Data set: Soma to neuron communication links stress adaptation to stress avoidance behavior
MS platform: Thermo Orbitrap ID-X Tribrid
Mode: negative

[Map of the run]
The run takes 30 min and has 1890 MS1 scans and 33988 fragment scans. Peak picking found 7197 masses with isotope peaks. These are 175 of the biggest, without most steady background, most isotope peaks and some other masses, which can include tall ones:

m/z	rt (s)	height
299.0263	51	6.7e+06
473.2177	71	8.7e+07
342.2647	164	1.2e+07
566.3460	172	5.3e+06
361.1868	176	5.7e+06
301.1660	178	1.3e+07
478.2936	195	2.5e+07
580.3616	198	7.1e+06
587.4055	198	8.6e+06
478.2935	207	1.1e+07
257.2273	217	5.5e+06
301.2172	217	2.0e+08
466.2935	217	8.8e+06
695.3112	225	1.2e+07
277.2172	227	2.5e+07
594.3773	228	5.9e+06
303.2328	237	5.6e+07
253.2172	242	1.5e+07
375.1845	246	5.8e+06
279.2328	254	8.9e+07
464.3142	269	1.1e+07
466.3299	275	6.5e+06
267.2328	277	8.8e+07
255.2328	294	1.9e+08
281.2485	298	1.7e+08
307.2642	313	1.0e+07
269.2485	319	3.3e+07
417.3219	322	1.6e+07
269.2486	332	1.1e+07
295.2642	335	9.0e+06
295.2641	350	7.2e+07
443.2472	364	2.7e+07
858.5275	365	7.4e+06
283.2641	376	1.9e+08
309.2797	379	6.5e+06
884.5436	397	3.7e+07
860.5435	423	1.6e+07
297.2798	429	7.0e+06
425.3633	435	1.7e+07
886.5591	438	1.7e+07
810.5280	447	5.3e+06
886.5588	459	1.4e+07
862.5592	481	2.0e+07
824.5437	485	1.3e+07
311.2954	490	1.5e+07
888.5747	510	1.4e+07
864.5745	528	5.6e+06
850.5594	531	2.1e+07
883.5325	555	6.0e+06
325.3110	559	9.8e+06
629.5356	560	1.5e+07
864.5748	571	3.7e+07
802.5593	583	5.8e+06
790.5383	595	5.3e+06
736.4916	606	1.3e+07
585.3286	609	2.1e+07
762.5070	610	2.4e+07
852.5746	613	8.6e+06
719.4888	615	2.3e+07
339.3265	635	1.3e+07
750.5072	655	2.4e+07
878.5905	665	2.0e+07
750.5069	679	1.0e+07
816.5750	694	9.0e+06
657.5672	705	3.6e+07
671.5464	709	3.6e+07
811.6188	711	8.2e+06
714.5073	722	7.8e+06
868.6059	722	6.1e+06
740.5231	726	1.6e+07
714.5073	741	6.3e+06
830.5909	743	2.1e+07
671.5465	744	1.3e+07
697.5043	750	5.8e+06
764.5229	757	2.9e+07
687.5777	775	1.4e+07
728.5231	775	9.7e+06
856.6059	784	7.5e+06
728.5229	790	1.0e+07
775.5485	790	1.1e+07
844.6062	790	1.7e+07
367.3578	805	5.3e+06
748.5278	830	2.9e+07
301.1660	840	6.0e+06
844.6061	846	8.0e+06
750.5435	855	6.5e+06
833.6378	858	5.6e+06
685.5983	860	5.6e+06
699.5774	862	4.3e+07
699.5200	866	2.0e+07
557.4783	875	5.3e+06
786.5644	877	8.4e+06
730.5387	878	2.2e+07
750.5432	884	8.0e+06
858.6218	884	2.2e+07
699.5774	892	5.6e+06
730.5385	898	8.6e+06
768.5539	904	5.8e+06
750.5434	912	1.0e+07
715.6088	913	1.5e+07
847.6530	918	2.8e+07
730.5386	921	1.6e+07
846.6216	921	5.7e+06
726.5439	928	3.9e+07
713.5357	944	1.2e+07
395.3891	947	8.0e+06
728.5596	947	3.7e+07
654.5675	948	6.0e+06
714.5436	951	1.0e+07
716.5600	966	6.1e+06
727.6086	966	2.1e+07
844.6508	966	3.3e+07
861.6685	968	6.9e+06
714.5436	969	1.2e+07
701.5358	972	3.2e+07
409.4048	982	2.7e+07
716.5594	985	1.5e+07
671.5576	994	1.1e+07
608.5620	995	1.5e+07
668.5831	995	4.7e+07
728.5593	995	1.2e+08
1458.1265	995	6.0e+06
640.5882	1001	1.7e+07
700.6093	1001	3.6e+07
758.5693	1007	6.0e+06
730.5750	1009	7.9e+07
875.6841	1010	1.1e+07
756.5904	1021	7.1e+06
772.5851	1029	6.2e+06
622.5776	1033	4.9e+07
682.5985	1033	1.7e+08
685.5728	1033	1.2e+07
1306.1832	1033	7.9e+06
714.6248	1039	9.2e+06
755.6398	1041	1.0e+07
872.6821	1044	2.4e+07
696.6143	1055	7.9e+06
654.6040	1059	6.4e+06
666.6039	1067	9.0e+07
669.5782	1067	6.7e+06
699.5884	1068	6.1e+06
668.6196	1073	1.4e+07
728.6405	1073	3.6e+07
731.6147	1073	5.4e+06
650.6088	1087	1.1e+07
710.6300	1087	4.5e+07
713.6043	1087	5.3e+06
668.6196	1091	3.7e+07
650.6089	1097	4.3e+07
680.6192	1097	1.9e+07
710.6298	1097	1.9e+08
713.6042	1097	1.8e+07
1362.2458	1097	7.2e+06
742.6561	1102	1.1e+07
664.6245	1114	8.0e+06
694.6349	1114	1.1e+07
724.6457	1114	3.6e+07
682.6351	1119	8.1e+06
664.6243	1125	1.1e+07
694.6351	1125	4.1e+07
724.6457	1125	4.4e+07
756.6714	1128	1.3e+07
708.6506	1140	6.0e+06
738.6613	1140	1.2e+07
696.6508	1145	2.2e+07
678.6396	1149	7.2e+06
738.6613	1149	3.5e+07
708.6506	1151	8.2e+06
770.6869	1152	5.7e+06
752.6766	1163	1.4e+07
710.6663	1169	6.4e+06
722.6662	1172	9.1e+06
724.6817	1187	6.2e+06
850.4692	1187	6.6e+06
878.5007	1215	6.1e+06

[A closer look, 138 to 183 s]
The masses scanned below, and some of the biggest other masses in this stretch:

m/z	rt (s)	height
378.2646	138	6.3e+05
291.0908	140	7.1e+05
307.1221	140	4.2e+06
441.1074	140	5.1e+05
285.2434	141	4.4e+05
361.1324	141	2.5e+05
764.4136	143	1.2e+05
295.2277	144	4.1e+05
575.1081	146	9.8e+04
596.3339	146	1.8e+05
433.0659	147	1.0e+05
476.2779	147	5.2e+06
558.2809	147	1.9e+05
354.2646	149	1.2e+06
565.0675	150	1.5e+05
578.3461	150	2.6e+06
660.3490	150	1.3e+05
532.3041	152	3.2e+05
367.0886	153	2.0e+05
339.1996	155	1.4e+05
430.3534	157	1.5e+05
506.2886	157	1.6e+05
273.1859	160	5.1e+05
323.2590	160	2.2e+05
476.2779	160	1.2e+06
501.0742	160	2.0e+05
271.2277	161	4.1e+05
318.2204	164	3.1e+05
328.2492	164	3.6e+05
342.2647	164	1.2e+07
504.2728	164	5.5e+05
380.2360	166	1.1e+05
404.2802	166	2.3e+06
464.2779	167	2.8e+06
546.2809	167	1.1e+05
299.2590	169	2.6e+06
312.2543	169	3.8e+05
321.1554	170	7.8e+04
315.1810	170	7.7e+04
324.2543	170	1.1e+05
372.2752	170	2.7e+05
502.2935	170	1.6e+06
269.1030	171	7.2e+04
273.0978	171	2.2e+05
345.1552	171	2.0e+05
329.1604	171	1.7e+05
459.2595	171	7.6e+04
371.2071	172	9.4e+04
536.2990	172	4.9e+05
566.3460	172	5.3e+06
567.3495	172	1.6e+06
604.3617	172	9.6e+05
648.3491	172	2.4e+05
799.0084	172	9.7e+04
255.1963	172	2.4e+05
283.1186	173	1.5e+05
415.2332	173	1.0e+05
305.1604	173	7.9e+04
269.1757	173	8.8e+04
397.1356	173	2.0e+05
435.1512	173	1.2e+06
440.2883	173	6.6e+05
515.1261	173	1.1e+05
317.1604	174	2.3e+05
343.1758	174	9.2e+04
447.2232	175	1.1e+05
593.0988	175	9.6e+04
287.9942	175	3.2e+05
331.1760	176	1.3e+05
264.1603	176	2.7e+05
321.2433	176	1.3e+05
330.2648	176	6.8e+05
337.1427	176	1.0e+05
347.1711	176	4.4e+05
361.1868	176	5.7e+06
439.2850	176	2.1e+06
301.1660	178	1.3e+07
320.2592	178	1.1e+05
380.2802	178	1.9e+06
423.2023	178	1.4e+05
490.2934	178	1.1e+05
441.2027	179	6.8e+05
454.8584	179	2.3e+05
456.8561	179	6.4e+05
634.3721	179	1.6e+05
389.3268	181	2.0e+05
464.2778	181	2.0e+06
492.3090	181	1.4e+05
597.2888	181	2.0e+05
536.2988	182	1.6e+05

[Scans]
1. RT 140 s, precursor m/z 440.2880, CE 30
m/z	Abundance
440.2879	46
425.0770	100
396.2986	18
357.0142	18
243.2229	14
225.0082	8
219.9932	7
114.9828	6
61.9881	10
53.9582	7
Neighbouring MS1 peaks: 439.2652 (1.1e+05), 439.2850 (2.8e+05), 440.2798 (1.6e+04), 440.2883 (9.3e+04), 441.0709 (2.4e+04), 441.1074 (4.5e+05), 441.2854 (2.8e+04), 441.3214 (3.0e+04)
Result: Composition C28H39O4-; not identified further. The selected precursor is its M+1 isotope peak.

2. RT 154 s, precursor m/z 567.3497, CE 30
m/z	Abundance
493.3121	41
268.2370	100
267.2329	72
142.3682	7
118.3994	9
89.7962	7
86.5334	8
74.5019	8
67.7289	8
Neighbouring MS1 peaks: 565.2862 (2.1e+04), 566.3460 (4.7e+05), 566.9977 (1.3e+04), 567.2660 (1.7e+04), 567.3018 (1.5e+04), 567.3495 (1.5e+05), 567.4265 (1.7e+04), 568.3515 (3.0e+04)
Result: Composition C27H53NO9P-; not identified further. The selected precursor is its M+1 isotope peak.

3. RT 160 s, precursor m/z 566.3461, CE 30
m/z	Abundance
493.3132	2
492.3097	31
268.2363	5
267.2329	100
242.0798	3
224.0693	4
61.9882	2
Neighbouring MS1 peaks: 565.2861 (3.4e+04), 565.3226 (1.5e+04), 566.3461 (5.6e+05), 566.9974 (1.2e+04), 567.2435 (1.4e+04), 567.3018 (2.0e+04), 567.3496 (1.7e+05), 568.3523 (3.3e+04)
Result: Composition C27H53NO9P-; not identified further. Estimated probability 1.00. Likely class: Glycerophospholipids.
Annotated peaks:
  224.0693 C7H15NO5P-
  267.2329 C17H31O2-
  492.3097 C24H47NO7P-

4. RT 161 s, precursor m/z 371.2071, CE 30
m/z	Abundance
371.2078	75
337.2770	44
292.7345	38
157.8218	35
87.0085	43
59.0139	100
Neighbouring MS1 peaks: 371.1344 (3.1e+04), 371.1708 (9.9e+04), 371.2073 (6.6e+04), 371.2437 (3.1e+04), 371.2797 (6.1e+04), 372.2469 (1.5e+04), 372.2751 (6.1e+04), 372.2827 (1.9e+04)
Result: Composition C19H31O7-; not identified further. Estimated probability 0.92.
Annotated peaks:
  59.0139 C2H3O2-
  87.0085 C3H3O3-
  371.2078 C19H31O7- (precursor)

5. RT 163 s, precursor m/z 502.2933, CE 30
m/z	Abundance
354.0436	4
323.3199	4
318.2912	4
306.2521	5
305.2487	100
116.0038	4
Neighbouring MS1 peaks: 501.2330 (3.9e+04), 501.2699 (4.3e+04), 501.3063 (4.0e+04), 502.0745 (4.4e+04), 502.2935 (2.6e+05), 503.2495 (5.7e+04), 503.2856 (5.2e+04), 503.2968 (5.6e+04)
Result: Ion C25H45NO7P-, likely [M-H]- of C25H46NO7P; structure open. Estimated probability 0.96.
Annotated peaks:
  305.2487 C20H33O2-

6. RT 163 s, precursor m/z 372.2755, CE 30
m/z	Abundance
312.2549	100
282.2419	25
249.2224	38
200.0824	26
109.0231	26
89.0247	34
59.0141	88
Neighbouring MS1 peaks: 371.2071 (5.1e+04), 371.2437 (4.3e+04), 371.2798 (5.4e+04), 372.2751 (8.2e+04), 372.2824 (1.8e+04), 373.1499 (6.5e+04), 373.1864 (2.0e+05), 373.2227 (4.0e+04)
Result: Composition C20H38NO5-; not identified further. Estimated probability 0.96.
Annotated peaks:
  59.0141 C2H3O2-
  89.0247 C3H5O3-
  249.2224 C17H29O-
  312.2549 C18H34NO3-

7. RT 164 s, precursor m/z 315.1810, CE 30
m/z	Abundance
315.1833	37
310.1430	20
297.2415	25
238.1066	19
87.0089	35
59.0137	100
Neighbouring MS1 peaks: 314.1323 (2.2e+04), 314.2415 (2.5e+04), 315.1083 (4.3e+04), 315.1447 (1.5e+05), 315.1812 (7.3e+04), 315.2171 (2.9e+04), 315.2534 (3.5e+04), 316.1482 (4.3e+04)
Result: Composition C16H27O6-; not identified further. Estimated probability 0.91.
Annotated peaks:
  59.0137 C2H3O2-
  87.0089 C3H3O3-
  315.1833 C16H27O6- (precursor)

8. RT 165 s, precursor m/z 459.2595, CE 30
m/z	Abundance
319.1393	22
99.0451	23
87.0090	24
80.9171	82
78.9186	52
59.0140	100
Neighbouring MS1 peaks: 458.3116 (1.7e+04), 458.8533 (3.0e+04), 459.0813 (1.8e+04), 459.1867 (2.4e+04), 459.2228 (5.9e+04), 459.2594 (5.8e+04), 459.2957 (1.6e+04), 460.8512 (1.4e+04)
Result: Ion formula probably C23H39O9-. A better scan would help confirm this. Estimated probability 0.80. The spectrum may be mixed.
Annotated peaks:
  59.0140 C2H3O2-
  87.0090 C3H3O3-
  99.0451 C5H7O2-
  319.1393 C14H23O8-

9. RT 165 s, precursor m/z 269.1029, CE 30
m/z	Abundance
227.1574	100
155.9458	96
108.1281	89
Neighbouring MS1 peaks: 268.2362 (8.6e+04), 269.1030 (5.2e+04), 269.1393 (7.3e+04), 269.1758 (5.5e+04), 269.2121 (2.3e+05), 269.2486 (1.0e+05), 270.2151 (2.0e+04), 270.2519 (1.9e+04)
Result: Ion formula probably C13H17O6-. A better scan would help confirm this. The spectrum may be mixed.

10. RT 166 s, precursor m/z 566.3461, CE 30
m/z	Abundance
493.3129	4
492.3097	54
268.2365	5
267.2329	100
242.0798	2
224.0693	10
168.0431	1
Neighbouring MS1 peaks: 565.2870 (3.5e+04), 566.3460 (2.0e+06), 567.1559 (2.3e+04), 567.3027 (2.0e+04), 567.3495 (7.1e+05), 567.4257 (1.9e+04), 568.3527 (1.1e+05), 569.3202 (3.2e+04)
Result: Composition C27H53NO9P-; not identified further. Estimated probability 1.00. Likely class: Glycerophospholipids.
Annotated peaks:
  224.0693 C7H15NO5P-
  267.2329 C17H31O2-
  492.3097 C24H47NO7P-

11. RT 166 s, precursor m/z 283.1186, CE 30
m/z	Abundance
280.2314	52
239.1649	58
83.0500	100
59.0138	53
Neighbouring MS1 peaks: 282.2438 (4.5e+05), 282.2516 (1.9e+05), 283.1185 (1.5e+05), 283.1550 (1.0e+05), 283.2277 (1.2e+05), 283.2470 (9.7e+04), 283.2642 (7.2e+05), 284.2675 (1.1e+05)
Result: Composition C14H19O6-; not identified further. Estimated probability 0.91.
Annotated peaks:
  59.0138 C2H3O2-
  83.0500 C5H7O-

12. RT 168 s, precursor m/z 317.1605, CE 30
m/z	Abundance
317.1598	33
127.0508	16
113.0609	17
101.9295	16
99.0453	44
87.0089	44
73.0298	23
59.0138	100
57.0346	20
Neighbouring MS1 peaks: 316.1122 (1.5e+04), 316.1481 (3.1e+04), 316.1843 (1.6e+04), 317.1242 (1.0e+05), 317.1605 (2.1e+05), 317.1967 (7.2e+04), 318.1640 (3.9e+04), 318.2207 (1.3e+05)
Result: Composition C15H25O7-; not identified further. Estimated probability 0.92.
Annotated peaks:
  57.0346 C3H5O-
  59.0138 C2H3O2-
  73.0298 C3H5O2-
  87.0089 C3H3O3-
  99.0453 C5H7O2-
  113.0609 C6H9O2-
  317.1598 C15H25O7- (precursor)

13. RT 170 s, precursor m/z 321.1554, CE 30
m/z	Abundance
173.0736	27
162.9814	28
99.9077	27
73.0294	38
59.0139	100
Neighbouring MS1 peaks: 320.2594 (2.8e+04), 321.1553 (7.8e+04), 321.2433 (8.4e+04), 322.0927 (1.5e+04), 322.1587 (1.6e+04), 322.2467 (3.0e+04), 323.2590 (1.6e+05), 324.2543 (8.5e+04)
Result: Ion formula probably C14H25O8-. Estimated probability 0.72. The spectrum may be mixed.
Annotated peaks:
  59.0139 C2H3O2-
  73.0294 C3H5O2-

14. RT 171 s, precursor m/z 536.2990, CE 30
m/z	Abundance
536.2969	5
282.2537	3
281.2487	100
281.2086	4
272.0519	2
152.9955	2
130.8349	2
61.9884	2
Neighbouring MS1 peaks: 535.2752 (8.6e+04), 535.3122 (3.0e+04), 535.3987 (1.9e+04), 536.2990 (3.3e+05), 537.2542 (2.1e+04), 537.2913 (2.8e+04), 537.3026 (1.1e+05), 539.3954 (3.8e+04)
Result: Ion formula probably C25H47NO9P-. Estimated probability 0.54.
Annotated peaks:
  281.2487 C18H33O2-
  536.2969 C25H47NO9P- (precursor)
Structure candidates for C25H48NO9P [M-H]-, most likely first:
  CCCCCCCCC=CCCCCCCCC(=O)OCC(O)COP(=O)(O)OCC(N)C(=O)OC 0.12
  CCCCCCCCC=CCCCCCCCC(=O)OC(COC)COP(=O)(O)OCC(N)C(=O)O 0.05
  something else 0.83

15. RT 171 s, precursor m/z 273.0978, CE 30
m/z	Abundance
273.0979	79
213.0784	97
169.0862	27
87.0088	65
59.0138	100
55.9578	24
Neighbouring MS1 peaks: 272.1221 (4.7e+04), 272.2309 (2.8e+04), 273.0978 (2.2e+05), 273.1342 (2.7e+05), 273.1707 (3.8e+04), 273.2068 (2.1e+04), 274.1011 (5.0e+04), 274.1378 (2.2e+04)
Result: Composition C12H17O7-; not identified further. Estimated probability 0.99.
Annotated peaks:
  59.0138 C2H3O2-
  87.0088 C3H3O3-
  169.0862 C9H13O3-
  273.0979 C12H17O7- (precursor)

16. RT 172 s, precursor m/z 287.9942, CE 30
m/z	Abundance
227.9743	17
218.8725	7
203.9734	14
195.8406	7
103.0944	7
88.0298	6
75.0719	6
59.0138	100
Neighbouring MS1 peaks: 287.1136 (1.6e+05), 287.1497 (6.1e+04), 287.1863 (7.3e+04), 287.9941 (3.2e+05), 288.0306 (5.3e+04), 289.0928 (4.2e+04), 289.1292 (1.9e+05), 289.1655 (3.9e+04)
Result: Neutral losses: C2H4O2 to 227.9743. Formula candidates: C8H8N3O5P2-, score 0.12.

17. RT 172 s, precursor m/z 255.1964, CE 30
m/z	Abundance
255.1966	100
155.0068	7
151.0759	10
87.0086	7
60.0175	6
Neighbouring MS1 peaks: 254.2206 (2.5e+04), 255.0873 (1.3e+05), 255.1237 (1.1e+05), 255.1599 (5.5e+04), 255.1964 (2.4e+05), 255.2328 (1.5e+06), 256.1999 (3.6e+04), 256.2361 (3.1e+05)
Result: Ion formula probably C15H27O3-. The spectrum may be mixed.

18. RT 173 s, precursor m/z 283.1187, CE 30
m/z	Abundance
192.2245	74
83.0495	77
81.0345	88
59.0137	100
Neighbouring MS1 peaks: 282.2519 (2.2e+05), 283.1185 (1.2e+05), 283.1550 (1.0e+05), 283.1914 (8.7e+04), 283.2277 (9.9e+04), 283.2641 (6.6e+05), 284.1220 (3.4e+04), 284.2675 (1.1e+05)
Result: Composition C14H19O6-; not identified further. Estimated probability 0.91.
Annotated peaks:
  59.0137 C2H3O2-
  81.0345 C5H5O-
  83.0495 C5H7O-

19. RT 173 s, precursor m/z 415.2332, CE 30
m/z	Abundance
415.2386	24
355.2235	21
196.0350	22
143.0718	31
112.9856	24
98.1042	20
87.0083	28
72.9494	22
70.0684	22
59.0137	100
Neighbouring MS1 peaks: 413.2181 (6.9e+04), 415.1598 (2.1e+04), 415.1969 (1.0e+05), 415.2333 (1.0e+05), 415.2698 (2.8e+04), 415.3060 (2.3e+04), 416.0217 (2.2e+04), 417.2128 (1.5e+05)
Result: Ion formula probably C21H35O8-. Estimated probability 0.65. The spectrum may be mixed.
Annotated peaks:
  59.0137 C2H3O2-
  87.0083 C3H3O3-
  143.0718 C7H11O3-

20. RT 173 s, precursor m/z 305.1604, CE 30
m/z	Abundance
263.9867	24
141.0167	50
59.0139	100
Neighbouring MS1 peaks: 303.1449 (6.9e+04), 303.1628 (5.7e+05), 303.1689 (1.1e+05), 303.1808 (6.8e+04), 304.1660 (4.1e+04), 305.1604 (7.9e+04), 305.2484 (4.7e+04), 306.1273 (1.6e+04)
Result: Ion formula probably C14H25O7-. A better scan would help confirm this. Estimated probability 0.82.
Annotated peaks:
  59.0139 C2H3O2-

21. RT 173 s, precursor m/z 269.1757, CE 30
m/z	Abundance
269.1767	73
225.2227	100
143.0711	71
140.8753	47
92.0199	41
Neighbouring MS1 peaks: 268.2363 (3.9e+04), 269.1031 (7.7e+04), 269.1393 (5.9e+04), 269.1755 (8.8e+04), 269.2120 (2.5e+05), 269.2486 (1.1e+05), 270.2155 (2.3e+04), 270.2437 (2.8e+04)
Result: Ion formula probably C15H25O4-. The spectrum may be mixed.

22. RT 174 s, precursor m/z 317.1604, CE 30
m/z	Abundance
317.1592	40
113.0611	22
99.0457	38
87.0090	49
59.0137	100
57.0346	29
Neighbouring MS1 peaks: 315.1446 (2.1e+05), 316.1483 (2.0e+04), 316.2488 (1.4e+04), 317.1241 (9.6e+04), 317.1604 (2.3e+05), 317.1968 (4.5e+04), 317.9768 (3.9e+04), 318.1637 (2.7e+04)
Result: Composition C15H25O7-; not identified further. Estimated probability 0.92.
Annotated peaks:
  57.0346 C3H5O-
  59.0137 C2H3O2-
  87.0090 C3H3O3-
  99.0457 C5H7O2-
  113.0611 C6H9O2-
  317.1592 C15H25O7- (precursor)

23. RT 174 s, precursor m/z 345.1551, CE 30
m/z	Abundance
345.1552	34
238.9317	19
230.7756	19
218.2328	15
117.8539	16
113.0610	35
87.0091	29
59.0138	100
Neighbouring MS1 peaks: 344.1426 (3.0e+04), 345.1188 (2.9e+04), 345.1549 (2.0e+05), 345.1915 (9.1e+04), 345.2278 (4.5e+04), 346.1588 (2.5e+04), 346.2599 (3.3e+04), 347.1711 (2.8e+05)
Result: Composition C16H25O8-; not identified further. Estimated probability 0.97.
Annotated peaks:
  59.0138 C2H3O2-
  87.0091 C3H3O3-
  113.0610 C6H9O2-
  345.1552 C16H25O8- (precursor)

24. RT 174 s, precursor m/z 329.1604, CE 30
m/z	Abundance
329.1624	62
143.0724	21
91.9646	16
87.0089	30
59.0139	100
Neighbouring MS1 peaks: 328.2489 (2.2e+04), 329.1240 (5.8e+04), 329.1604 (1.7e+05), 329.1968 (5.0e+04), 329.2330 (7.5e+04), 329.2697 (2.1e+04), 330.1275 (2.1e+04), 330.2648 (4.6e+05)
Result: Ion formula probably C16H25O7-. A better scan would help confirm this. Estimated probability 0.88. The spectrum may be mixed.
Annotated peaks:
  59.0139 C2H3O2-
  87.0089 C3H3O3-
  329.1624 C16H25O7- (precursor)

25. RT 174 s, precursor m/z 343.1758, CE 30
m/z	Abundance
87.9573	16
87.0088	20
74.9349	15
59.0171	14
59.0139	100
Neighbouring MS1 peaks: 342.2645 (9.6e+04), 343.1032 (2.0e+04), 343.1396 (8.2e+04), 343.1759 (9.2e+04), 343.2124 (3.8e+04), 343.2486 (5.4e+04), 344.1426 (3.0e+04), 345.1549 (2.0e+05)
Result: Composition C17H27O7-; not identified further. Estimated probability 0.98.
Annotated peaks:
  59.0139 C2H3O2-
  87.0088 C3H3O3-

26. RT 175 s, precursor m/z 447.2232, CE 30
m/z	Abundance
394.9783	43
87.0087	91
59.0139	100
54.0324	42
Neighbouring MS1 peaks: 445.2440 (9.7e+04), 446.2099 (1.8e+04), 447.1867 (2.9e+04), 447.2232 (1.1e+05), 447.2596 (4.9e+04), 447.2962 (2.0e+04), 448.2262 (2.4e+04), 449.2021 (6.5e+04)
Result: Composition C21H35O10-; not identified further. Estimated probability 0.92.
Annotated peaks:
  59.0139 C2H3O2-
  87.0087 C3H3O3-

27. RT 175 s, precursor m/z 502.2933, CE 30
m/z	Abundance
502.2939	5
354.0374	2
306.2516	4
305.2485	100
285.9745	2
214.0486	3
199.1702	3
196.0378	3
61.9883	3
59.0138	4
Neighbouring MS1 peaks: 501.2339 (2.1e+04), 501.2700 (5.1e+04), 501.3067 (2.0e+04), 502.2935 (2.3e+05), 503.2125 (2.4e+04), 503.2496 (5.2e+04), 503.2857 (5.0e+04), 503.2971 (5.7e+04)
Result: lysophosphatidylethanolamine; LPE 20:3; C25H46NO7P; [M-H]-.
Annotated peaks:
  305.2485 C20H33O2-
  502.2939 C25H45NO7P- (precursor)

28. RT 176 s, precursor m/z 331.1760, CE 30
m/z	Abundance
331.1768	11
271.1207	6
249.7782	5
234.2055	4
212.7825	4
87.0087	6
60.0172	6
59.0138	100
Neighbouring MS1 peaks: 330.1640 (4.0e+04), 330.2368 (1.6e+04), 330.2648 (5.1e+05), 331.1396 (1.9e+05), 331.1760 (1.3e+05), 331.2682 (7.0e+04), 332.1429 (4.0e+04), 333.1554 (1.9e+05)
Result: Composition C16H27O7-; not identified further. Estimated probability 0.98.
Annotated peaks:
  59.0138 C2H3O2-
  87.0087 C3H3O3-
  331.1768 C16H27O7- (precursor)

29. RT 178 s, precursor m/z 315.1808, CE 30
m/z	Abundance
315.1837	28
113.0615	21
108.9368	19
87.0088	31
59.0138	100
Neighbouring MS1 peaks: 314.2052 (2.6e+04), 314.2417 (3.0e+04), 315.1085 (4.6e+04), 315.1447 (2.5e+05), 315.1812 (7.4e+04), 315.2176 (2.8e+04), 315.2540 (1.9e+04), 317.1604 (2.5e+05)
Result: Composition C16H27O6-; not identified further. Estimated probability 0.99.
Annotated peaks:
  59.0138 C2H3O2-
  87.0088 C3H3O3-
  113.0615 C6H9O2-
  315.1837 C16H27O6- (precursor)

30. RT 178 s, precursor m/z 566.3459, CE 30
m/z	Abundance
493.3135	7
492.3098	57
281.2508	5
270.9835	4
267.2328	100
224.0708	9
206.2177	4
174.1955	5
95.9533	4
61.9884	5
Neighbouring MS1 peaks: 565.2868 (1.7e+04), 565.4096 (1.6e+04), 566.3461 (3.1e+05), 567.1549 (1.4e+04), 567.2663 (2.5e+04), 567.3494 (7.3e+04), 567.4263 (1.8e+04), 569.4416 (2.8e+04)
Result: Composition C27H53NO9P-; not identified further. Estimated probability 1.00. Likely class: Glycerophospholipids.
Annotated peaks:
  224.0708 C14H10NO2-
  267.2328 C17H31O2-
  492.3098 C24H47NO7P-

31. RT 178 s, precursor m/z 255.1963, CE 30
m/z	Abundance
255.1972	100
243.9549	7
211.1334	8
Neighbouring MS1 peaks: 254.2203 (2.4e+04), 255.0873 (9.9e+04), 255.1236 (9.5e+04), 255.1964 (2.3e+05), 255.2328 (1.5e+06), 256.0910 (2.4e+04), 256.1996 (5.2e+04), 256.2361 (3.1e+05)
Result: Ion formula probably C15H27O3-. A better scan would help confirm this. Estimated probability 0.83. The spectrum may be mixed.
Annotated peaks:
  211.1334 C12H19O3-
  255.1972 C15H27O3- (precursor)

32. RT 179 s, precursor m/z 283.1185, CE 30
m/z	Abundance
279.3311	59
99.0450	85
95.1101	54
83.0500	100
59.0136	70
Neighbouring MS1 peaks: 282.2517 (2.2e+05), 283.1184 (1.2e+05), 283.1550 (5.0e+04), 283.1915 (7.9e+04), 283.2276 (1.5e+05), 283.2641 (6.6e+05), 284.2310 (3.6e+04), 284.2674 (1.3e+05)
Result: Composition C14H19O6-; not identified further. Estimated probability 0.98.
Annotated peaks:
  59.0136 C2H3O2-
  83.0500 C5H7O-
  99.0450 C5H7O2-

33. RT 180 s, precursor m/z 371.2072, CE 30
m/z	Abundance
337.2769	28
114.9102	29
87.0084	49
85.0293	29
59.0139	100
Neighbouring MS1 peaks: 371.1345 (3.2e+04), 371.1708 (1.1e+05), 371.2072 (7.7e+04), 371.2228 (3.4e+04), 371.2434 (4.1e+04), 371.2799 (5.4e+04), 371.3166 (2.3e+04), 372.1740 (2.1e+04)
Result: Composition C19H31O7-; not identified further. A better scan would help confirm this. Estimated probability 0.91. The spectrum may be mixed.
Annotated peaks:
  59.0139 C2H3O2-
  85.0293 C4H5O2-
  87.0084 C3H3O3-

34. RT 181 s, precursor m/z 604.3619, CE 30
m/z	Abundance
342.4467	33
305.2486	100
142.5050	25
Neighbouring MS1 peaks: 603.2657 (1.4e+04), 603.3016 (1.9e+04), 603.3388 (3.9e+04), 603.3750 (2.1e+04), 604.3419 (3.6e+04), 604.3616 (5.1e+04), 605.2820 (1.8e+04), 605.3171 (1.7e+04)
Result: Ion C30H55NO9P-, likely [M+CH3COO]- of C28H52NO7P; structure open. Estimated probability 0.81. Likely class: Glycerophospholipids. A better scan would help confirm this.
Annotated peaks:
  305.2486 C20H33O2-

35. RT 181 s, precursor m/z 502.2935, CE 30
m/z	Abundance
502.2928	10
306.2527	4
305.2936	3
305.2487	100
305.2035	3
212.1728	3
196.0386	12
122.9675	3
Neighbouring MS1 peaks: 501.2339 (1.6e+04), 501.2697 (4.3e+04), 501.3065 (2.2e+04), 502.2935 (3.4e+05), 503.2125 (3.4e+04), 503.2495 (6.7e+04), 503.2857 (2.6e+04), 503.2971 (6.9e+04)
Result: Lipid: LPE 20:3 (C25H46NO7P, [M-H]-).
Annotated peaks:
  196.0386 C5H11NO5P-
  305.2487 C20H33O2-
  502.2928 C25H45NO7P- (precursor)

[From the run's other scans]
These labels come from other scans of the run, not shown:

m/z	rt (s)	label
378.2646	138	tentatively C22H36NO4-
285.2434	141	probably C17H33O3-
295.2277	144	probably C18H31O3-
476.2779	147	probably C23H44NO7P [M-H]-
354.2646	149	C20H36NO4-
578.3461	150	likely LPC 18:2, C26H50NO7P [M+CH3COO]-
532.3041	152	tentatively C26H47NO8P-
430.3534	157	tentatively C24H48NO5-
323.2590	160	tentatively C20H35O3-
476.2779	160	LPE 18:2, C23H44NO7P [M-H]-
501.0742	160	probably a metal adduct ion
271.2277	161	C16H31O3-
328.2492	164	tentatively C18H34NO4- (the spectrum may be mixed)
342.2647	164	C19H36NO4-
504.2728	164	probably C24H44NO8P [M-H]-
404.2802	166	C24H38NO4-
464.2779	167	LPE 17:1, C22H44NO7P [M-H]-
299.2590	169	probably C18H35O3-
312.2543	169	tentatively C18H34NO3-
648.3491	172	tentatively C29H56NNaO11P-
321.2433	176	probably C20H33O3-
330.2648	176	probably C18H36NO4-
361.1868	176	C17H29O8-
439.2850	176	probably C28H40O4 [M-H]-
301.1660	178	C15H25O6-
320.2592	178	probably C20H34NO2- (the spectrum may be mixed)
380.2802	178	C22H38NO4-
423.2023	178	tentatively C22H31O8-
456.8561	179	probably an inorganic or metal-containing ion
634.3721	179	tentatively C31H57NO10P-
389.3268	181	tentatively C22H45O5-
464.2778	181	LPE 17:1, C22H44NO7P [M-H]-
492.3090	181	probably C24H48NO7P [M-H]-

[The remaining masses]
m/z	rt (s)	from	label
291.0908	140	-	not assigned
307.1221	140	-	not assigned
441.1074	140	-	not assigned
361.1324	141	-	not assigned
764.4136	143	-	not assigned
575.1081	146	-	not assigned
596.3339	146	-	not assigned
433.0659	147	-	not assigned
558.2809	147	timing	probably [M-H+CH3COONa]- of the molecule that gives 476.2779 (C23H44NO7P)
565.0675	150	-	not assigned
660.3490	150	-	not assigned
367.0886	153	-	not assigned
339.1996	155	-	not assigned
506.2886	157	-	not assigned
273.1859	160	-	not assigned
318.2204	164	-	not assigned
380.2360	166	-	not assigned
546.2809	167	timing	probably [M-H+CH3COONa]- of the molecule that gives 464.2779 (LPE 17:1)
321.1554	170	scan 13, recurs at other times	tentatively C14H25O8- (the spectrum may be mixed) (perhaps background, or a peak's tail)
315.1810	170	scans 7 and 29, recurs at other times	C16H27O6- (perhaps background, or a peak's tail)
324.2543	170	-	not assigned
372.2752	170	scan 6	C20H38NO5-
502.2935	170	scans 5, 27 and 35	LPE 20:3, C25H46NO7P [M-H]-
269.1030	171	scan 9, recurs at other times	tentatively C13H17O6- (the spectrum may be mixed) (perhaps background, or a peak's tail)
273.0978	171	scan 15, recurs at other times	C12H17O7- (perhaps background, or a peak's tail)
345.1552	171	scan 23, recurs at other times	C16H25O8- (perhaps background, or a peak's tail)
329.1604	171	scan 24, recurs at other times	tentatively C16H25O7- (the spectrum may be mixed) (perhaps background, or a peak's tail)
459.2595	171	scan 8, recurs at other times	tentatively C23H39O9- (the spectrum may be mixed) (perhaps background, or a peak's tail)
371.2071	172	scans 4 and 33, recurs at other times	C19H31O7- (perhaps background, or a peak's tail)
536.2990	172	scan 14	tentatively C25H47NO9P-
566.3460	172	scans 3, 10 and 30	C27H53NO9P-
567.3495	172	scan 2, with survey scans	probably an isotope peak of 566.3460
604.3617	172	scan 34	probably C28H52NO7P [M+CH3COO]-
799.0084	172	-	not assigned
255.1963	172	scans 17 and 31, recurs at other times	tentatively C15H27O3- (the spectrum may be mixed) (perhaps background, or a peak's tail)
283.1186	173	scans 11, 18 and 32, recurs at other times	C14H19O6- (perhaps background, or a peak's tail)
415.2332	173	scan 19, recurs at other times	tentatively C21H35O8- (the spectrum may be mixed) (perhaps background, or a peak's tail)
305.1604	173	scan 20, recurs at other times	tentatively C14H25O7- (perhaps background, or a peak's tail)
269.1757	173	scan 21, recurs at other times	tentatively C15H25O4- (the spectrum may be mixed) (perhaps background, or a peak's tail)
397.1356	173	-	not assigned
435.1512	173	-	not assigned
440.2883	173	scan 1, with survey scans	probably an isotope peak of 439.2850
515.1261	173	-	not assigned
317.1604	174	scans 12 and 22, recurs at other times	C15H25O7- (perhaps background, or a peak's tail)
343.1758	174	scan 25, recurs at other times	C17H27O7- (perhaps background, or a peak's tail)
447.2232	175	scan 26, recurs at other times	C21H35O10- (perhaps background, or a peak's tail)
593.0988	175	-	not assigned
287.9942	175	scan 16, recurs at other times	not assigned (perhaps background, or a peak's tail)
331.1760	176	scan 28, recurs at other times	C16H27O7- (perhaps background, or a peak's tail)
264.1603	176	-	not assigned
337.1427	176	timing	probably [M+Cl]- of the molecule that gives 301.1660 (C15H26O6)
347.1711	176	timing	probably [M+HCOO]- of the molecule that gives 301.1660 (C15H26O6)
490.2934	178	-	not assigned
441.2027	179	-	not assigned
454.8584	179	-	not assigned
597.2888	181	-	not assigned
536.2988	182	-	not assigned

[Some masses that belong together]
- At 147 s, 2 masses probably come from one molecule, C23H44NO7P: 476.2779 [M-H]- and 558.2809 [M-H+CH3COONa]-.
- At 167 s, 2 masses probably come from one molecule, LPE 17:1 (C22H44NO7P): 464.2779 [M-H]- and 546.2809 [M-H+CH3COONa]-.
- At 178 s, 3 masses probably come from one molecule, C15H26O6: 301.1660 [M-H]-, 347.1711 [M+HCOO]- and 337.1427 [M+Cl]-.